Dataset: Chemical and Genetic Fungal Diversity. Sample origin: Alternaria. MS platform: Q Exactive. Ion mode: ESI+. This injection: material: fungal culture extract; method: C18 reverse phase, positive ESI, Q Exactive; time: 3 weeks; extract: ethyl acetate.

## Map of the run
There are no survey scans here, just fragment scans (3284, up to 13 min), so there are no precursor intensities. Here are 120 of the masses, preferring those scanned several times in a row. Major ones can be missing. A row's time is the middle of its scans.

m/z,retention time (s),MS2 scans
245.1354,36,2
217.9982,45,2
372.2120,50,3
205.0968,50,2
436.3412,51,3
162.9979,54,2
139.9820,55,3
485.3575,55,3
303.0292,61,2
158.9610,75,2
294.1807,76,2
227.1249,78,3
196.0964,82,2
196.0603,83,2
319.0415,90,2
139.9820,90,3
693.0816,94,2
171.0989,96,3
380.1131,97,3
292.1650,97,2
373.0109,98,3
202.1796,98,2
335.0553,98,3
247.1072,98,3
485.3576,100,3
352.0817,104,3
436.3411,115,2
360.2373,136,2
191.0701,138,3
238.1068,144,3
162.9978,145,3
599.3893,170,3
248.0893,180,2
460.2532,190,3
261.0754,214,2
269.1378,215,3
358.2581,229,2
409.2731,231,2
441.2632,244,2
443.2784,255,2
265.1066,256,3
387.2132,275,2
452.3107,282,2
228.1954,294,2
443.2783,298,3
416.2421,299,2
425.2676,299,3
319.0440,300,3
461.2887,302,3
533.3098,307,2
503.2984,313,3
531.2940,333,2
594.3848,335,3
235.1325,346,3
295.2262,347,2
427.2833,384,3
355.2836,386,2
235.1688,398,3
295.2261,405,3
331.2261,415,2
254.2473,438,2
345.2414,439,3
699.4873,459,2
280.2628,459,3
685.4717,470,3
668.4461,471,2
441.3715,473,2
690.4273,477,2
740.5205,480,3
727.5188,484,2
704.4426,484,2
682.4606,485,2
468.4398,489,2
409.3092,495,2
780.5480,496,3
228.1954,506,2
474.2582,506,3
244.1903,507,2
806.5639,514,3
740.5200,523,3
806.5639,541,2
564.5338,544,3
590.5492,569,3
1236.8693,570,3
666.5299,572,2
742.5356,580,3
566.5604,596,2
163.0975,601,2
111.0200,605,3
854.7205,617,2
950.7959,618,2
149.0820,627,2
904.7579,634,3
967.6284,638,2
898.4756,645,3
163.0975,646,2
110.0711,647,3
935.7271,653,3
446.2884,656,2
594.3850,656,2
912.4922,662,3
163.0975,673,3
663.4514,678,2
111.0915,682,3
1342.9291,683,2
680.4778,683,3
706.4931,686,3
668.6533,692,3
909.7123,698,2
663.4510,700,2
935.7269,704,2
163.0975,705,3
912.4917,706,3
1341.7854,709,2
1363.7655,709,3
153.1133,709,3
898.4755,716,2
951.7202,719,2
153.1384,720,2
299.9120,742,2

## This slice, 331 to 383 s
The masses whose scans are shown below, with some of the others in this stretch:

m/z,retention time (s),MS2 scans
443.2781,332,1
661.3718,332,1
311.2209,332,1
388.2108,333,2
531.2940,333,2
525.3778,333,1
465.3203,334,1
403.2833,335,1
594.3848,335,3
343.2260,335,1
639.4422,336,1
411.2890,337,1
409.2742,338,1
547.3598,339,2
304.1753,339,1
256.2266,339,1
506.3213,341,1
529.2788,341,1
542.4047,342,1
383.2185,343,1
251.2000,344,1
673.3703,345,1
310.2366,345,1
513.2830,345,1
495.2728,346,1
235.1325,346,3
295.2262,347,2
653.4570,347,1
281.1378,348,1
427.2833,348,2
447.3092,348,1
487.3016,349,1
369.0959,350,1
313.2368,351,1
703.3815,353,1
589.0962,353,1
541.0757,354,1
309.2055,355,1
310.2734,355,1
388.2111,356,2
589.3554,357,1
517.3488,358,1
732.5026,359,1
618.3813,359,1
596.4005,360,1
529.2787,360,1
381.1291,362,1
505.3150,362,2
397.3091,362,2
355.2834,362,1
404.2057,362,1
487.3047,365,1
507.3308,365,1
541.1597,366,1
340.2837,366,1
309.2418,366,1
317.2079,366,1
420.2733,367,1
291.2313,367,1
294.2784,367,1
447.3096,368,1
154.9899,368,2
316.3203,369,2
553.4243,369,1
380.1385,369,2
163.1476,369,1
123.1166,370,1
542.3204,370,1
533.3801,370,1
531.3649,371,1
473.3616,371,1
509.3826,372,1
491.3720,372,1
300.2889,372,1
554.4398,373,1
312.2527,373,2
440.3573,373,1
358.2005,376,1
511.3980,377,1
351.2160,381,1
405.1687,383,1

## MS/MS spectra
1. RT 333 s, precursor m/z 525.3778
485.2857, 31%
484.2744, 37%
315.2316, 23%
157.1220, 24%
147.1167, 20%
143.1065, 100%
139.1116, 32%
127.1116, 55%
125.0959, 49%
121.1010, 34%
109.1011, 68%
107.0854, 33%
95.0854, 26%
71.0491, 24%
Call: Ion C30H53O7+, likely [M+H]+ of C30H52O7; structure open.
Peaks:
  71.0491 C4H7O+
  95.0854 C7H11+
  107.0854 C8H11+
  109.1011 C8H13+
  121.1010 C9H13+
  125.0959 C8H13O+
  127.1116 C8H15O+
  139.1116 C9H15O+
  143.1065 C8H15O2+
  147.1167 C11H15+
  157.1220 C9H17O2+
Possible structures for C30H52O7 [M+H]+ (probability):
  Pseudodehydrothyrsiferol, C=C(CCC(O)C1(C)CCC(C(C)(C)O)O1)C1CCC2OC(C3(C)CCC(C(C)(C)O)O3)CCC2(C)O1, p=8%
  CC(CO)C1CCC(C)(C2CCC(C)(C3CCC(C4(C)CCC(C5(C)CCC(C(C)(C)O)O5)O4)O3)O2)O1, p=3%
  not listed, p=89%

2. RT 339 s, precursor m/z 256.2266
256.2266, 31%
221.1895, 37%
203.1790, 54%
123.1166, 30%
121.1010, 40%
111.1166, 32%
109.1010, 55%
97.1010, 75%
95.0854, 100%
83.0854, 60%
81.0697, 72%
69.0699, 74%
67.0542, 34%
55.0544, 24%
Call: The ion is C15H30NO2+.
Peaks:
  55.0544 C4H7+
  67.0542 C5H7+
  69.0699 C5H9+
  81.0697 C6H9+
  83.0854 C6H11+
  95.0854 C7H11+
  97.1010 C7H13+
  109.1010 C8H13+
  111.1166 C8H15+
  121.1010 C9H13+
  123.1166 C9H15+
  203.1790 C15H23+
  221.1895 C15H25O+
  256.2266 C15H30NO2+ precursor

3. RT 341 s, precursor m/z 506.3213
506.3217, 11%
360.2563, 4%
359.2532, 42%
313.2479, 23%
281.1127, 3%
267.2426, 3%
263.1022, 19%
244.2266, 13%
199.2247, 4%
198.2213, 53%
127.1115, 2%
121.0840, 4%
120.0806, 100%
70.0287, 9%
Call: Ion C27H44N3O6+, likely [M+H]+ of C27H43N3O6; structure open. Likely class: Carboxylic acids and derivatives.
Peaks:
  70.0287 C3H4NO+
  120.0806 C8H10N+
  198.2213 C13H28N+
  244.2266 C14H30NO2+
  263.1022 C13H15N2O4+
  313.2479 C17H33N2O3+
  359.2532 C18H35N2O5+
  506.3217 C27H44N3O6+ precursor

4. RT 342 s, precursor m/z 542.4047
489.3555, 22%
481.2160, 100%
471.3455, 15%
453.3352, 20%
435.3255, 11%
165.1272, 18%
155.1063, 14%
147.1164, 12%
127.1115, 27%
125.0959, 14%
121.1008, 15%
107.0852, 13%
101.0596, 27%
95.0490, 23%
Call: Tentative composition C30H56NO7+. Another ion of the same compound would help confirm this.
Peaks:
  95.0490 C6H7O+
  101.0596 C5H9O2+
  107.0852 C8H11+
  121.1008 C9H13+
  125.0959 C8H13O+
  127.1115 C8H15O+
  147.1164 C11H15+
  155.1063 C9H15O2+
  165.1272 C11H17O+
  453.3352 C30H45O3+
  471.3455 C30H47O4+
  489.3555 C30H49O5+

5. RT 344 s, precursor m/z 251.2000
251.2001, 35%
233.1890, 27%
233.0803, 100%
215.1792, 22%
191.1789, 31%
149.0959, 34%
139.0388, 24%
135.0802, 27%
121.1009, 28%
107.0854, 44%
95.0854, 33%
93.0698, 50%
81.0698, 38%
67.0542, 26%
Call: The ion is C16H27O2+.
Peaks:
  67.0542 C5H7+
  81.0698 C6H9+
  93.0698 C7H9+
  95.0854 C7H11+
  107.0854 C8H11+
  121.1009 C9H13+
  135.0802 C9H11O+
  149.0959 C10H13O+
  191.1789 C14H23+
  215.1792 C16H23+
  233.1890 C16H25O+
  251.2001 C16H27O2+ precursor

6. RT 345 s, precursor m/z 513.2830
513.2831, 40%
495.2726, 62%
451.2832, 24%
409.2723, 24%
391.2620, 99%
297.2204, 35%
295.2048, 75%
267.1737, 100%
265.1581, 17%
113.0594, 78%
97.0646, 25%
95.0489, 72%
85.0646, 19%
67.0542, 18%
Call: The ion is C30H41O7+.
Peaks:
  67.0542 C5H7+
  85.0646 C5H9O+
  95.0489 C6H7O+
  97.0646 C6H9O+
  113.0594 C6H9O2+
  265.1581 C19H21O+
  267.1737 C19H23O+
  295.2048 C21H27O+
  297.2204 C21H29O+
  391.2620 C27H35O2+
  409.2723 C27H37O3+
  451.2832 C29H39O4+
  495.2726 C30H39O6+
  513.2831 C30H41O7+ precursor

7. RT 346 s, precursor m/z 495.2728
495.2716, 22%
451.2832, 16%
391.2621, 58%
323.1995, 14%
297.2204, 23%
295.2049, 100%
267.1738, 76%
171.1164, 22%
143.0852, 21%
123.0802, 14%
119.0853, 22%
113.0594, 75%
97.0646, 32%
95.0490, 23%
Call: Formula only (level 4): ion C30H39O6+; adduct uncertain.
Peaks:
  95.0490 C6H7O+
  97.0646 C6H9O+
  113.0594 C6H9O2+
  119.0853 C9H11+
  123.0802 C8H11O+
  143.0852 C11H11+
  171.1164 C13H15+
  267.1738 C19H23O+
  295.2049 C21H27O+
  297.2204 C21H29O+
  323.1995 C22H27O2+
  391.2621 C27H35O2+
  451.2832 C29H39O4+
  495.2716 C30H39O6+ precursor

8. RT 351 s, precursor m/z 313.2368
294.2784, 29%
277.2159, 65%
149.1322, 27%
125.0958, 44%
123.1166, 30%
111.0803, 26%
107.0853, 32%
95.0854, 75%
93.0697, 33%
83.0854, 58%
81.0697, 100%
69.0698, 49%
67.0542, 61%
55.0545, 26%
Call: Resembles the [M+H]+ spectrum of FA 18:2;O (m/z 297.2424); the precursor differs by +O. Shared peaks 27, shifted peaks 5. So [M+H]+ of C18H32O4. The scaffold is a hypothesis.
Peaks:
  55.0545 C4H7+
  67.0542 C5H7+
  69.0698 C5H9+
  81.0697 C6H9+
  83.0854 C6H11+
  93.0697 C7H9+
  95.0854 C7H11+
  107.0853 C8H11+
  111.0803 C7H11O+
  123.1166 C9H15+
  125.0958 C8H13O+
  149.1322 C11H17+
  277.2159 C18H29O2+

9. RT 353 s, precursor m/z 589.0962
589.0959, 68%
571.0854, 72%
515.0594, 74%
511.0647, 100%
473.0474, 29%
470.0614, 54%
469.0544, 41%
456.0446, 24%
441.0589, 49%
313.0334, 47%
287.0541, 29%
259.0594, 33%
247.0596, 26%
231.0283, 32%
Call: The ion is C30H21O13+. Likely class: Naphthopyrans.
Peaks:
  231.0283 C12H7O5+
  247.0596 C13H11O5+
  259.0594 C14H11O5+
  287.0541 C15H11O6+
  313.0334 C16H9O7+
  441.0589 C25H13O8+
  470.0614 C26H14O9+•
  511.0647 C28H15O10+
  515.0594 C27H15O11+
  571.0854 C30H19O12+
  589.0959 C30H21O13+ precursor

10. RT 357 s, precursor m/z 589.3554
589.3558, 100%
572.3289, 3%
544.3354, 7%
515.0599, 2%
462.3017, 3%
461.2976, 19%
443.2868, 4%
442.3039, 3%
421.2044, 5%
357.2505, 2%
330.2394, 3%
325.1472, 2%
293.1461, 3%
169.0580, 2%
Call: Ion C29H50N4NaO7+, likely [M+Na]+ of C29H50N4O7; structure open.
Peaks:
  169.0580 C5H10N2NaO3+
  293.1461 C13H22N2NaO4+
  325.1472 C12H22N4NaO5+
  330.2394 C19H33NNaO2+
  357.2505 C20H34N2NaO2+
  421.2044 C18H30N4NaO6+
  442.3039 C24H41N3NaO3+
  544.3354 C28H47N3NaO6+
  572.3289 C29H47N3NaO7+
  589.3558 C29H50N4NaO7+ precursor

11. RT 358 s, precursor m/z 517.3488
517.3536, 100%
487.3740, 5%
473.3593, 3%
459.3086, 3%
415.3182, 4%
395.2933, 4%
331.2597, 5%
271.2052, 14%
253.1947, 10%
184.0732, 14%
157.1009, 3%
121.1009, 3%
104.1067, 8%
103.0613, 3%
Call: Mass differences fit CO2 to 473.3593. By mass alone: 157.1009 C12H13+, 121.1009 C9H13+, 104.1067 C5H14NO+. Possible markers: 104.1067 (choline). Formula: undetermined. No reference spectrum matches.

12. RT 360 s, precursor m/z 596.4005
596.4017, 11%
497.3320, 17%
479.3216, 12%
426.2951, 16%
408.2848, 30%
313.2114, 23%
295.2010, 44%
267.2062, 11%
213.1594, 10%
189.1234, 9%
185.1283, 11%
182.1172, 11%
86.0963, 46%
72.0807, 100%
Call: Tentatively Isariin B, CCCCCCC1CC(=O)NCC(=O)NC(C(C)C)C(=O)NC(CC(C)C)C(=O)NC(C)C(=O)NC(C(C)C)C(=O)O1 or a related isomer (C30H53N5O7, [M+H]+). Likely class: Peptidomimetics.
Peaks:
  72.0807 C4H10N+
  86.0963 C5H12N+
  182.1172 C10H16NO2+
  185.1283 C9H17N2O2+
  189.1234 C8H17N2O3+
  213.1594 C11H21N2O2+
  267.2062 C15H27N2O2+
  295.2010 C16H27N2O3+
  313.2114 C16H29N2O4+
  408.2848 C22H38N3O4+
  426.2951 C22H40N3O5+
  479.3216 C25H43N4O5+
  497.3320 C25H45N4O6+
  596.4017 C30H54N5O7+ precursor
Possible structures for C30H53N5O7 [M+H]+ (probability):
  Isariin B, CCCCCCC1CC(=O)NCC(=O)NC(C(C)C)C(=O)NC(CC(C)C)C(=O)NC(C)C(=O)NC(C(C)C)C(=O)O1, p=29%
  CCCCC(C)C1CC(=O)NCC(=O)NC(C(C)C)C(=O)NC(CC(C)C)C(=O)NC(C)C(=O)NC(C(C)C)C(=O)O1, p=19%
  not listed, p=52%

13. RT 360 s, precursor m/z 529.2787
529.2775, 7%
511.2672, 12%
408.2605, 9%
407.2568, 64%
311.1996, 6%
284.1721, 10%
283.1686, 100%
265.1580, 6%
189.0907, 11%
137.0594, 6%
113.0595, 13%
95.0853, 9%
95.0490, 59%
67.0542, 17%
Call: The ion is C30H41O8+.
Peaks:
  67.0542 C5H7+
  95.0490 C6H7O+
  95.0853 C7H11+
  113.0595 C6H9O2+
  137.0594 C8H9O2+
  189.0907 C12H13O2+
  265.1580 C19H21O+
  283.1686 C19H23O2+
  311.1996 C21H27O2+
  407.2568 C27H35O3+
  511.2672 C30H39O7+
  529.2775 C30H41O8+ precursor

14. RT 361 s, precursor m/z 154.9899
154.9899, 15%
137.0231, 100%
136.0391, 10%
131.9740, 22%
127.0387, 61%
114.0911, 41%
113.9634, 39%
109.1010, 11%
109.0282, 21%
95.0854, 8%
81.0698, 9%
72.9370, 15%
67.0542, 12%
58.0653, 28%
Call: Likely iron adduct ion: FeC4H7N2O+. A better scan would help confirm this.

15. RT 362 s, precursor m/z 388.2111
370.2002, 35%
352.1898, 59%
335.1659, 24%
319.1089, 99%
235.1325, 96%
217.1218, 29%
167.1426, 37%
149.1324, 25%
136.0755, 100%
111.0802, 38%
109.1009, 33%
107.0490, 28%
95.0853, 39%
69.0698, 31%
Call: [M+H]+ of C22H29NO5; best candidate, uncertain: Vancouverone B, CC=C(C)CC(C)CC(C)C(O)=C1C(=O)NC(C(O)c2ccc(O)cc2)C1=O.
Peaks:
  69.0698 C5H9+
  95.0853 C7H11+
  107.0490 C7H7O+
  109.1009 C8H13+
  111.0802 C7H11O+
  136.0755 C8H10NO+
  149.1324 C11H17+
  167.1426 C11H19O+
  217.1218 C14H17O2+
  235.1325 C14H19O3+
  352.1898 C22H26NO3+
  370.2002 C22H28NO4+
Possible structures for C22H29NO5 [M+H]+ (probability):
  Vancouverone B, CC=C(C)CC(C)CC(C)C(O)=C1C(=O)NC(C(O)c2ccc(O)cc2)C1=O, p=63%
  not listed, p=37%

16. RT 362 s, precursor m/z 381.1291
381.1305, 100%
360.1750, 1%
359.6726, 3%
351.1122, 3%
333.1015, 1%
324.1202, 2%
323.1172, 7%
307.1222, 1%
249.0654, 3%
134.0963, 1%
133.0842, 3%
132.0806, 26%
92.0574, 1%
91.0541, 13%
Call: Tentative composition C20H22NaO6+. A better scan would help confirm this.

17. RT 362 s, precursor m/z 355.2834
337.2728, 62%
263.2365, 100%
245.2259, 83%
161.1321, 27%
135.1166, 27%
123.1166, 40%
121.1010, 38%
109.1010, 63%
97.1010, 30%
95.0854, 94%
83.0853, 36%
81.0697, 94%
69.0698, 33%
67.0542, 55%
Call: Ion C21H39O4+, likely [M+H]+ of C21H38O4; structure open.
Peaks:
  67.0542 C5H7+
  69.0698 C5H9+
  81.0697 C6H9+
  83.0853 C6H11+
  95.0854 C7H11+
  97.1010 C7H13+
  109.1010 C8H13+
  121.1010 C9H13+
  123.1166 C9H15+
  135.1166 C10H15+
  161.1321 C12H17+
  245.2259 C18H29+
  263.2365 C18H31O+
  337.2728 C21H37O3+

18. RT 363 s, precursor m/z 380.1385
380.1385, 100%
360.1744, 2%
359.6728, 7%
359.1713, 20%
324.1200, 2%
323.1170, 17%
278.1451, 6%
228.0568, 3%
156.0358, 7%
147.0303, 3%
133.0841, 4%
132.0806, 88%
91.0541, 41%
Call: [M+H]+ of C24H17N3O2, probably Benzomalvin B, CN1C(=O)c2ccccc2-n2c(nc3ccccc3c2=O)C1=Cc1ccccc1.
Peaks:
  91.0541 C7H7+ benzyl/tropylium
  132.0806 C9H10N+
  323.1170 C22H15N2O+
  380.1385 C24H18N3O2+ precursor
Possible structures for C24H17N3O2 [M+H]+ (probability):
  Benzomalvin B, CN1C(=O)c2ccccc2-n2c(nc3ccccc3c2=O)C1=Cc1ccccc1, p=70%
  not listed, p=30%

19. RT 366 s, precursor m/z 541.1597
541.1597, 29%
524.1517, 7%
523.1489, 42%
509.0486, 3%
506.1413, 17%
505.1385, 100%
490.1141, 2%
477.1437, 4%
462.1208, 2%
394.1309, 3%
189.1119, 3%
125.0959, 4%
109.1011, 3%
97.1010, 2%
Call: Tentative composition C30H25N2O8+.
Peaks:
  505.1385 C30H21N2O6+
  523.1489 C30H23N2O7+
  541.1597 C30H25N2O8+ precursor

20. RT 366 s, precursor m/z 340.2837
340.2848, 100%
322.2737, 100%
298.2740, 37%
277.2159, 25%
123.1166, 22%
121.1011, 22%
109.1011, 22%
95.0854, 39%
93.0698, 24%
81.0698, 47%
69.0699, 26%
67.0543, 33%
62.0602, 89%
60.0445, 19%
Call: Tentatively the lipid NAE 18:2;O (C20H37NO3, [M+H]+).
Peaks:
  60.0445 C2H6NO+
  62.0602 C2H8NO+
  67.0543 C5H7+
  69.0699 C5H9+
  81.0698 C6H9+
  93.0698 C7H9+
  95.0854 C7H11+
  109.1011 C8H13+
  121.1011 C9H13+
  123.1166 C9H15+
  277.2159 C18H29O2+
  298.2740 C18H36NO2+
  322.2737 C20H36NO2+
  340.2848 C20H38NO3+ precursor

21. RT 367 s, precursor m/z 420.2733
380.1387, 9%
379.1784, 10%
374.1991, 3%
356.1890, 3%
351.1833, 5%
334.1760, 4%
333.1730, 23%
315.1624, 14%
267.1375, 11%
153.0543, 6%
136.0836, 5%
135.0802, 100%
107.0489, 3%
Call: Ion C24H38NO5+, likely [M+NH4]+ of C24H34O5; structure open. Likely class: Benzene and substituted derivatives.
Peaks:
  135.0802 C9H11O+
  153.0543 C8H9O3+

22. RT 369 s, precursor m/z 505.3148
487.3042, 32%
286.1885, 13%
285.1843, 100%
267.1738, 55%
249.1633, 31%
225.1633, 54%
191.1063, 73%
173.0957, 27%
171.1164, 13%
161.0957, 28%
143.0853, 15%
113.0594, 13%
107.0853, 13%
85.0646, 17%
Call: Ion C29H45O7+, likely [M+H]+ of C29H44O7; structure open.
Peaks:
  85.0646 C5H9O+
  107.0853 C8H11+
  113.0594 C6H9O2+
  143.0853 C11H11+
  161.0957 C11H13O+
  171.1164 C13H15+
  173.0957 C12H13O+
  191.1063 C12H15O2+
  225.1633 C17H21+
  249.1633 C19H21+
  267.1738 C19H23O+
  285.1843 C19H25O2+
  487.3042 C29H43O6+

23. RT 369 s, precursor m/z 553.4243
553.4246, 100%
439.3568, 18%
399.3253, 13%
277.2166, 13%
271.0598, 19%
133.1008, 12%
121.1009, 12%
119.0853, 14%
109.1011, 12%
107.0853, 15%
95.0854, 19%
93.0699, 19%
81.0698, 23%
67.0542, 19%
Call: The ion is C36H57O4+.
Peaks:
  67.0542 C5H7+
  81.0698 C6H9+
  93.0699 C7H9+
  95.0854 C7H11+
  107.0853 C8H11+
  109.1011 C8H13+
  119.0853 C9H11+
  121.1009 C9H13+
  133.1008 C10H13+
  277.2166 C18H29O2+
  399.3253 C27H43O2+
  439.3568 C30H47O2+
  553.4246 C36H57O4+ precursor

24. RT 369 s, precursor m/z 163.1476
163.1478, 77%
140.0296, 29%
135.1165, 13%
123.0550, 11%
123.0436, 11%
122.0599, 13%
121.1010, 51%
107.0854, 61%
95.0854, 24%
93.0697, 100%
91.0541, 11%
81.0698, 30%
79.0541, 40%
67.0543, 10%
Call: The ion is C12H19+.
Peaks:
  67.0543 C5H7+
  79.0541 C6H7+
  81.0698 C6H9+
  91.0541 C7H7+
  93.0697 C7H9+
  95.0854 C7H11+
  107.0854 C8H11+
  121.1010 C9H13+
  135.1165 C10H15+
  163.1478 C12H19+ precursor

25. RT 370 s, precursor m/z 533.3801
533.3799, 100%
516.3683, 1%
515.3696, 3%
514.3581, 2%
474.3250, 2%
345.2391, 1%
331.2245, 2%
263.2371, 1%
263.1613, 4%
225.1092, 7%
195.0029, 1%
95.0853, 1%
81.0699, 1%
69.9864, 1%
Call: Ion C30H54NaO6+, likely [M+Na]+ of C30H54O6; structure open.
Peaks:
  81.0699 C6H9+
  95.0853 C7H11+
  225.1092 C10H18NaO4+
  263.1613 C14H24NaO3+
  263.2371 C18H31O+
  331.2245 C19H32NaO3+
  345.2391 C20H34NaO3+
  515.3696 C30H52NaO5+
  533.3799 C30H54NaO6+ precursor

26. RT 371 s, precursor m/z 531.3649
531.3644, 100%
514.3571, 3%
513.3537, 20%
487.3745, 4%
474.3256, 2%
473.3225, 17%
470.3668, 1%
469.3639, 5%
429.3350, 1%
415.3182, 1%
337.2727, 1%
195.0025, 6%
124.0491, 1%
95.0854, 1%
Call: Ion C30H52NaO6+, likely [M+Na]+ of C30H52O6; structure open.
Peaks:
  337.2727 C21H37O3+
  415.3182 C25H44NaO3+
  469.3639 C29H50NaO3+
  473.3225 C27H46NaO5+
  487.3745 C29H52NaO4+
  513.3537 C30H50NaO5+
  531.3644 C30H52NaO6+ precursor
Possible structures for C30H52O6 [M+Na]+ (probability):
  Levantilide A, CCC(O)CCCC1OC(=O)C=CC=CCC(O)CC(O)C(C)C(O)C(C)CC(C)=CC(C)CC1C, p=16%
  CC1CCC(=O)C(C)(CCC(O)C(C)(C)O)C1CCC1(C)C(C)CCC2OC3(O)CCC21OC3(C)C, p=4%
  not listed, p=80%

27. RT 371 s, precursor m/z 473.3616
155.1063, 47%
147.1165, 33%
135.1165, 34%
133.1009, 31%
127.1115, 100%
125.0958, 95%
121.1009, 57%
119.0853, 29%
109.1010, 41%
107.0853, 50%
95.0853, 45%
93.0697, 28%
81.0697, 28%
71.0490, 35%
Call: The ion is C30H49O4+.
Peaks:
  71.0490 C4H7O+
  81.0697 C6H9+
  93.0697 C7H9+
  95.0853 C7H11+
  107.0853 C8H11+
  109.1010 C8H13+
  119.0853 C9H11+
  121.1009 C9H13+
  125.0958 C8H13O+
  127.1115 C8H15O+
  133.1009 C10H13+
  135.1165 C10H15+
  147.1165 C11H15+
  155.1063 C9H15O2+

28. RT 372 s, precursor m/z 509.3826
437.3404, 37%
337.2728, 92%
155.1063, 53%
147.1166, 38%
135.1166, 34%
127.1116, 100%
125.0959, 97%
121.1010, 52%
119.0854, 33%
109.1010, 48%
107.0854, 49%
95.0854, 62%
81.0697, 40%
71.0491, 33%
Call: Elutes with scan 26, and together they fit one molecule, C30H52O6, as [M+Na]+ there and [M+H]+ here. The ion is then C30H53O6+.
Peaks:
  71.0491 C4H7O+
  81.0697 C6H9+
  95.0854 C7H11+
  107.0854 C8H11+
  109.1010 C8H13+
  119.0854 C9H11+
  121.1010 C9H13+
  125.0959 C8H13O+
  127.1116 C8H15O+
  135.1166 C10H15+
  147.1166 C11H15+
  155.1063 C9H15O2+
  337.2728 C21H37O3+
  437.3404 C30H45O2+

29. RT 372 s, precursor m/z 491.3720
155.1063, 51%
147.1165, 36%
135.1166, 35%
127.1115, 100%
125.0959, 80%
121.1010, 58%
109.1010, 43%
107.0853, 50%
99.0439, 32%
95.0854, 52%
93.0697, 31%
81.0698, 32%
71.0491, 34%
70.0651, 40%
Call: By mass alone: 155.1063 C9H15O2+, 147.1165 C11H15+, 135.1166 C10H15+, 127.1115 C8H15O+, 125.0959 C8H13O+, 121.1010 C9H13+, 109.1010 C8H13+, 107.0853 C8H11+, 99.0439 C5H7O2+, 95.0854 C7H11+, 93.0697 C7H9+, 81.0698 C6H9+, 71.0491 C4H7O+, 70.0651 C4H8N+. Possible markers: 70.0651 (proline immonium). Formula: undetermined. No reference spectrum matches.

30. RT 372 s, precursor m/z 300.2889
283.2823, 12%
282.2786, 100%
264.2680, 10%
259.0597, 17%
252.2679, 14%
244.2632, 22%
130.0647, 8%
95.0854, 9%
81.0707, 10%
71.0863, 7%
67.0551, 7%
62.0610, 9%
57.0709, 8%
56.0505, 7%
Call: Ion C18H38NO2+, likely [M+H]+ of C18H37NO2; structure open.
Peaks:
  67.0551 C5H7+
  71.0863 C5H11+
  81.0707 C6H9+
  95.0854 C7H11+
  244.2632 C15H34NO+
  252.2679 C17H34N+
  264.2680 C18H34N+
  282.2786 C18H36NO+

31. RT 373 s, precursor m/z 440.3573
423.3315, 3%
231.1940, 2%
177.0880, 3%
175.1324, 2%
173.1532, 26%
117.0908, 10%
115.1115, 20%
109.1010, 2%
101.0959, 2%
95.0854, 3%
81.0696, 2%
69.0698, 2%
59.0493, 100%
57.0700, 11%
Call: Ion C22H50NO7+, likely [M+NH4]+ of C22H46O7; structure open.
Peaks:
  57.0700 C4H9+
  59.0493 C3H7O+
  115.1115 C7H15O+
  117.0908 C6H13O2+
  173.1532 C10H21O2+
Possible structures for C22H46O7 [M+NH4]+ (probability):
  CCCCOCC(C)OCC(C)OCC(C)OCC(C)OCC(C)OCC(C)O, p=44%
  CCCCOC(C)COC(C)COC(C)COC(C)COC(C)COC(C)CO, p=14%
  CC(C)COC(C)COC(C)COC(C)COC(C)COC(C)COC(C)CO, p=5%
  not listed, p=37%

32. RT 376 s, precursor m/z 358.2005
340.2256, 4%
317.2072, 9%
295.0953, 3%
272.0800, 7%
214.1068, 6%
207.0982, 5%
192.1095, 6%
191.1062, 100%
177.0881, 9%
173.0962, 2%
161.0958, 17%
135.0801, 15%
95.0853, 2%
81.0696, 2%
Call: [M+NH4]+ of C21H24O4, probably Bisphenol A diglycidyl ether, CC(C)(c1ccc(OCC2CO2)cc1)c1ccc(OCC2CO2)cc1. Likely class: Benzene and substituted derivatives.
Peaks:
  135.0801 C9H11O+
  161.0958 C11H13O+
  191.1062 C12H15O2+ from *C(C)(C)c1ccc(OCC2CO2)cc1
  214.1068 C10H16NO4+
Possible structures for C21H24O4 [M+NH4]+ (probability):
  Bisphenol A diglycidyl ether, CC(C)(c1ccc(OCC2CO2)cc1)c1ccc(OCC2CO2)cc1, p=86%
  not listed, p=14%

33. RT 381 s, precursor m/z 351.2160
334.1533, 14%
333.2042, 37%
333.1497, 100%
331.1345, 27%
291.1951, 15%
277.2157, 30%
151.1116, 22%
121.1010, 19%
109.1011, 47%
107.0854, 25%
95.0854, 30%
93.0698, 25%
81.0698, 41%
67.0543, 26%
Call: Ion C20H31O5+, likely [M+H]+ of C20H30O5; structure open.
Peaks:
  67.0543 C5H7+
  81.0698 C6H9+
  93.0698 C7H9+
  95.0854 C7H11+
  107.0854 C8H11+
  109.1011 C8H13+
  121.1010 C9H13+
  151.1116 C10H15O+
  277.2157 C18H29O2+
  291.1951 C18H27O3+

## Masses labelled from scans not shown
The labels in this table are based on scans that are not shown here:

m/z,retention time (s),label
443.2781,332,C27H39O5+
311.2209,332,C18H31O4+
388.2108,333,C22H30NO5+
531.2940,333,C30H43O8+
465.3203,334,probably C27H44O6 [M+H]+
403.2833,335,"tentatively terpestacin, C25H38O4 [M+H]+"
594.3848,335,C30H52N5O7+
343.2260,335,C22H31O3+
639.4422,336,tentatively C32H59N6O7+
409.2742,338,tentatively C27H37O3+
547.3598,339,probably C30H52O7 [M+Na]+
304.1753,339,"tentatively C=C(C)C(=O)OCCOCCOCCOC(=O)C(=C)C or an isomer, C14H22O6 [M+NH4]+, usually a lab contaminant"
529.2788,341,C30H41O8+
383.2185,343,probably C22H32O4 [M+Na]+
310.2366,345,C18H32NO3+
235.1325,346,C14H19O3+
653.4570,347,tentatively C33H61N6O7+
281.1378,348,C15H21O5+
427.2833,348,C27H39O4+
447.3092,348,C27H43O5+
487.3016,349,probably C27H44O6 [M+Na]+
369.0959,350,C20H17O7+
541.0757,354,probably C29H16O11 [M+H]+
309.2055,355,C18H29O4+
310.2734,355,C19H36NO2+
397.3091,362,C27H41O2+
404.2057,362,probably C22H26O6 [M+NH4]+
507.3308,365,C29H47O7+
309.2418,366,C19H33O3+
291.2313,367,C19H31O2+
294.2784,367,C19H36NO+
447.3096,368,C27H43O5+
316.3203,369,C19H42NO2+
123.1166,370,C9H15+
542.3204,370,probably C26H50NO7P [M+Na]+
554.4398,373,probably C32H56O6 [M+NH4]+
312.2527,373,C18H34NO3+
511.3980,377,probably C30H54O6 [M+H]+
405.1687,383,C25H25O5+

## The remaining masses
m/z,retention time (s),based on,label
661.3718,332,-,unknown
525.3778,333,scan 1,probably C30H52O7 [M+H]+
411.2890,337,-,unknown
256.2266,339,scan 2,C15H30NO2+
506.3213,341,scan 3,probably C27H43N3O6 [M+H]+
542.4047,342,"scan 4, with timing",probably [M+NH4]+ of the molecule that gives 547.3598 (C30H52O7)
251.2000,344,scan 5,C16H27O2+
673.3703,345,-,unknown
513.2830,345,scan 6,C30H41O7+
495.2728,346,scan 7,C30H39O6+
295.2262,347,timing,probably [M+H-H2O]+ of the molecule that gives 313.2368 (C18H32O4)
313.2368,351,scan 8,probably C18H32O4 [M+H]+
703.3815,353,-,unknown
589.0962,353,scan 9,C30H21O13+
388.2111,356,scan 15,"tentatively Vancouverone B, C22H29NO5 [M+H]+"
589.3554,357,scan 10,probably C29H50N4O7 [M+Na]+
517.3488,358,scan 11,unknown
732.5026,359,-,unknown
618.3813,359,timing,probably [M+Na]+ of the molecule that gives 596.4005 (tentatively Isariin B or an isomer)
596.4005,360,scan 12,"tentatively Isariin B or an isomer, C30H53N5O7 [M+H]+"
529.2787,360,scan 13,C30H41O8+
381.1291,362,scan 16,tentatively C20H22NaO6+
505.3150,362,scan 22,probably C29H44O7 [M+H]+
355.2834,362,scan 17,probably C21H38O4 [M+H]+
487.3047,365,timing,probably [M+H-H2O]+ of the molecule that gives 505.3150 (C29H44O7)
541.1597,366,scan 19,tentatively C30H25N2O8+
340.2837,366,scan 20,"tentatively NAE 18:2;O, C20H37NO3 [M+H]+"
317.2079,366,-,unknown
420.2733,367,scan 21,probably C24H34O5 [M+NH4]+
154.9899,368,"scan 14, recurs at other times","probably an iron adduct ion (perhaps background, or a peak's tail)"
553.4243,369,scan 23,C36H57O4+
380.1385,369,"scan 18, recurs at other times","likely Benzomalvin B, C24H17N3O2 [M+H]+ (perhaps background, or a peak's tail)"
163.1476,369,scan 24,C12H19+
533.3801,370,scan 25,probably C30H54O6 [M+Na]+
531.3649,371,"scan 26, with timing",probably [M+Na]+ of the molecule that gives 509.3826 (C30H52O6)
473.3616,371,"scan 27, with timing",probably [M+H-2H2O]+ of the molecule that gives 509.3826 (C30H52O6)
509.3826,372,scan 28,probably C30H52O6 [M+H]+
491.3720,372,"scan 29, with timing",probably [M+H-H2O]+ of the molecule that gives 509.3826 (C30H52O6)
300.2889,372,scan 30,probably C18H37NO2 [M+H]+
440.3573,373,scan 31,probably C22H46O7 [M+NH4]+
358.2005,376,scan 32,"likely Bisphenol A diglycidyl ether, C21H24O4 [M+NH4]+, usually a lab contaminant"
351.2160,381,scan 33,probably C20H30O5 [M+H]+

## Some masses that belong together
- At 339 s, 2 masses probably come from one molecule, C30H52O7: 547.3598 [M+Na]+ and 542.4047 [M+NH4]+.
- At 351 s, 2 masses probably come from one molecule, C18H32O4: 313.2368 [M+H]+ and 295.2262 [M+H-H2O]+.
- At 360 s, 2 masses probably come from one molecule, tentatively Isariin B or an isomer (C30H53N5O7): 596.4005 [M+H]+ and 618.3813 [M+Na]+.
- At 362 s, 2 masses probably come from one molecule, C29H44O7: 505.3150 [M+H]+ and 487.3047 [M+H-H2O]+.
- At 372 s, 4 masses probably come from one molecule, C30H52O6: 509.3826 [M+H]+, 531.3649 [M+Na]+, 491.3720 [M+H-H2O]+ and 473.3616 [M+H-2H2O]+.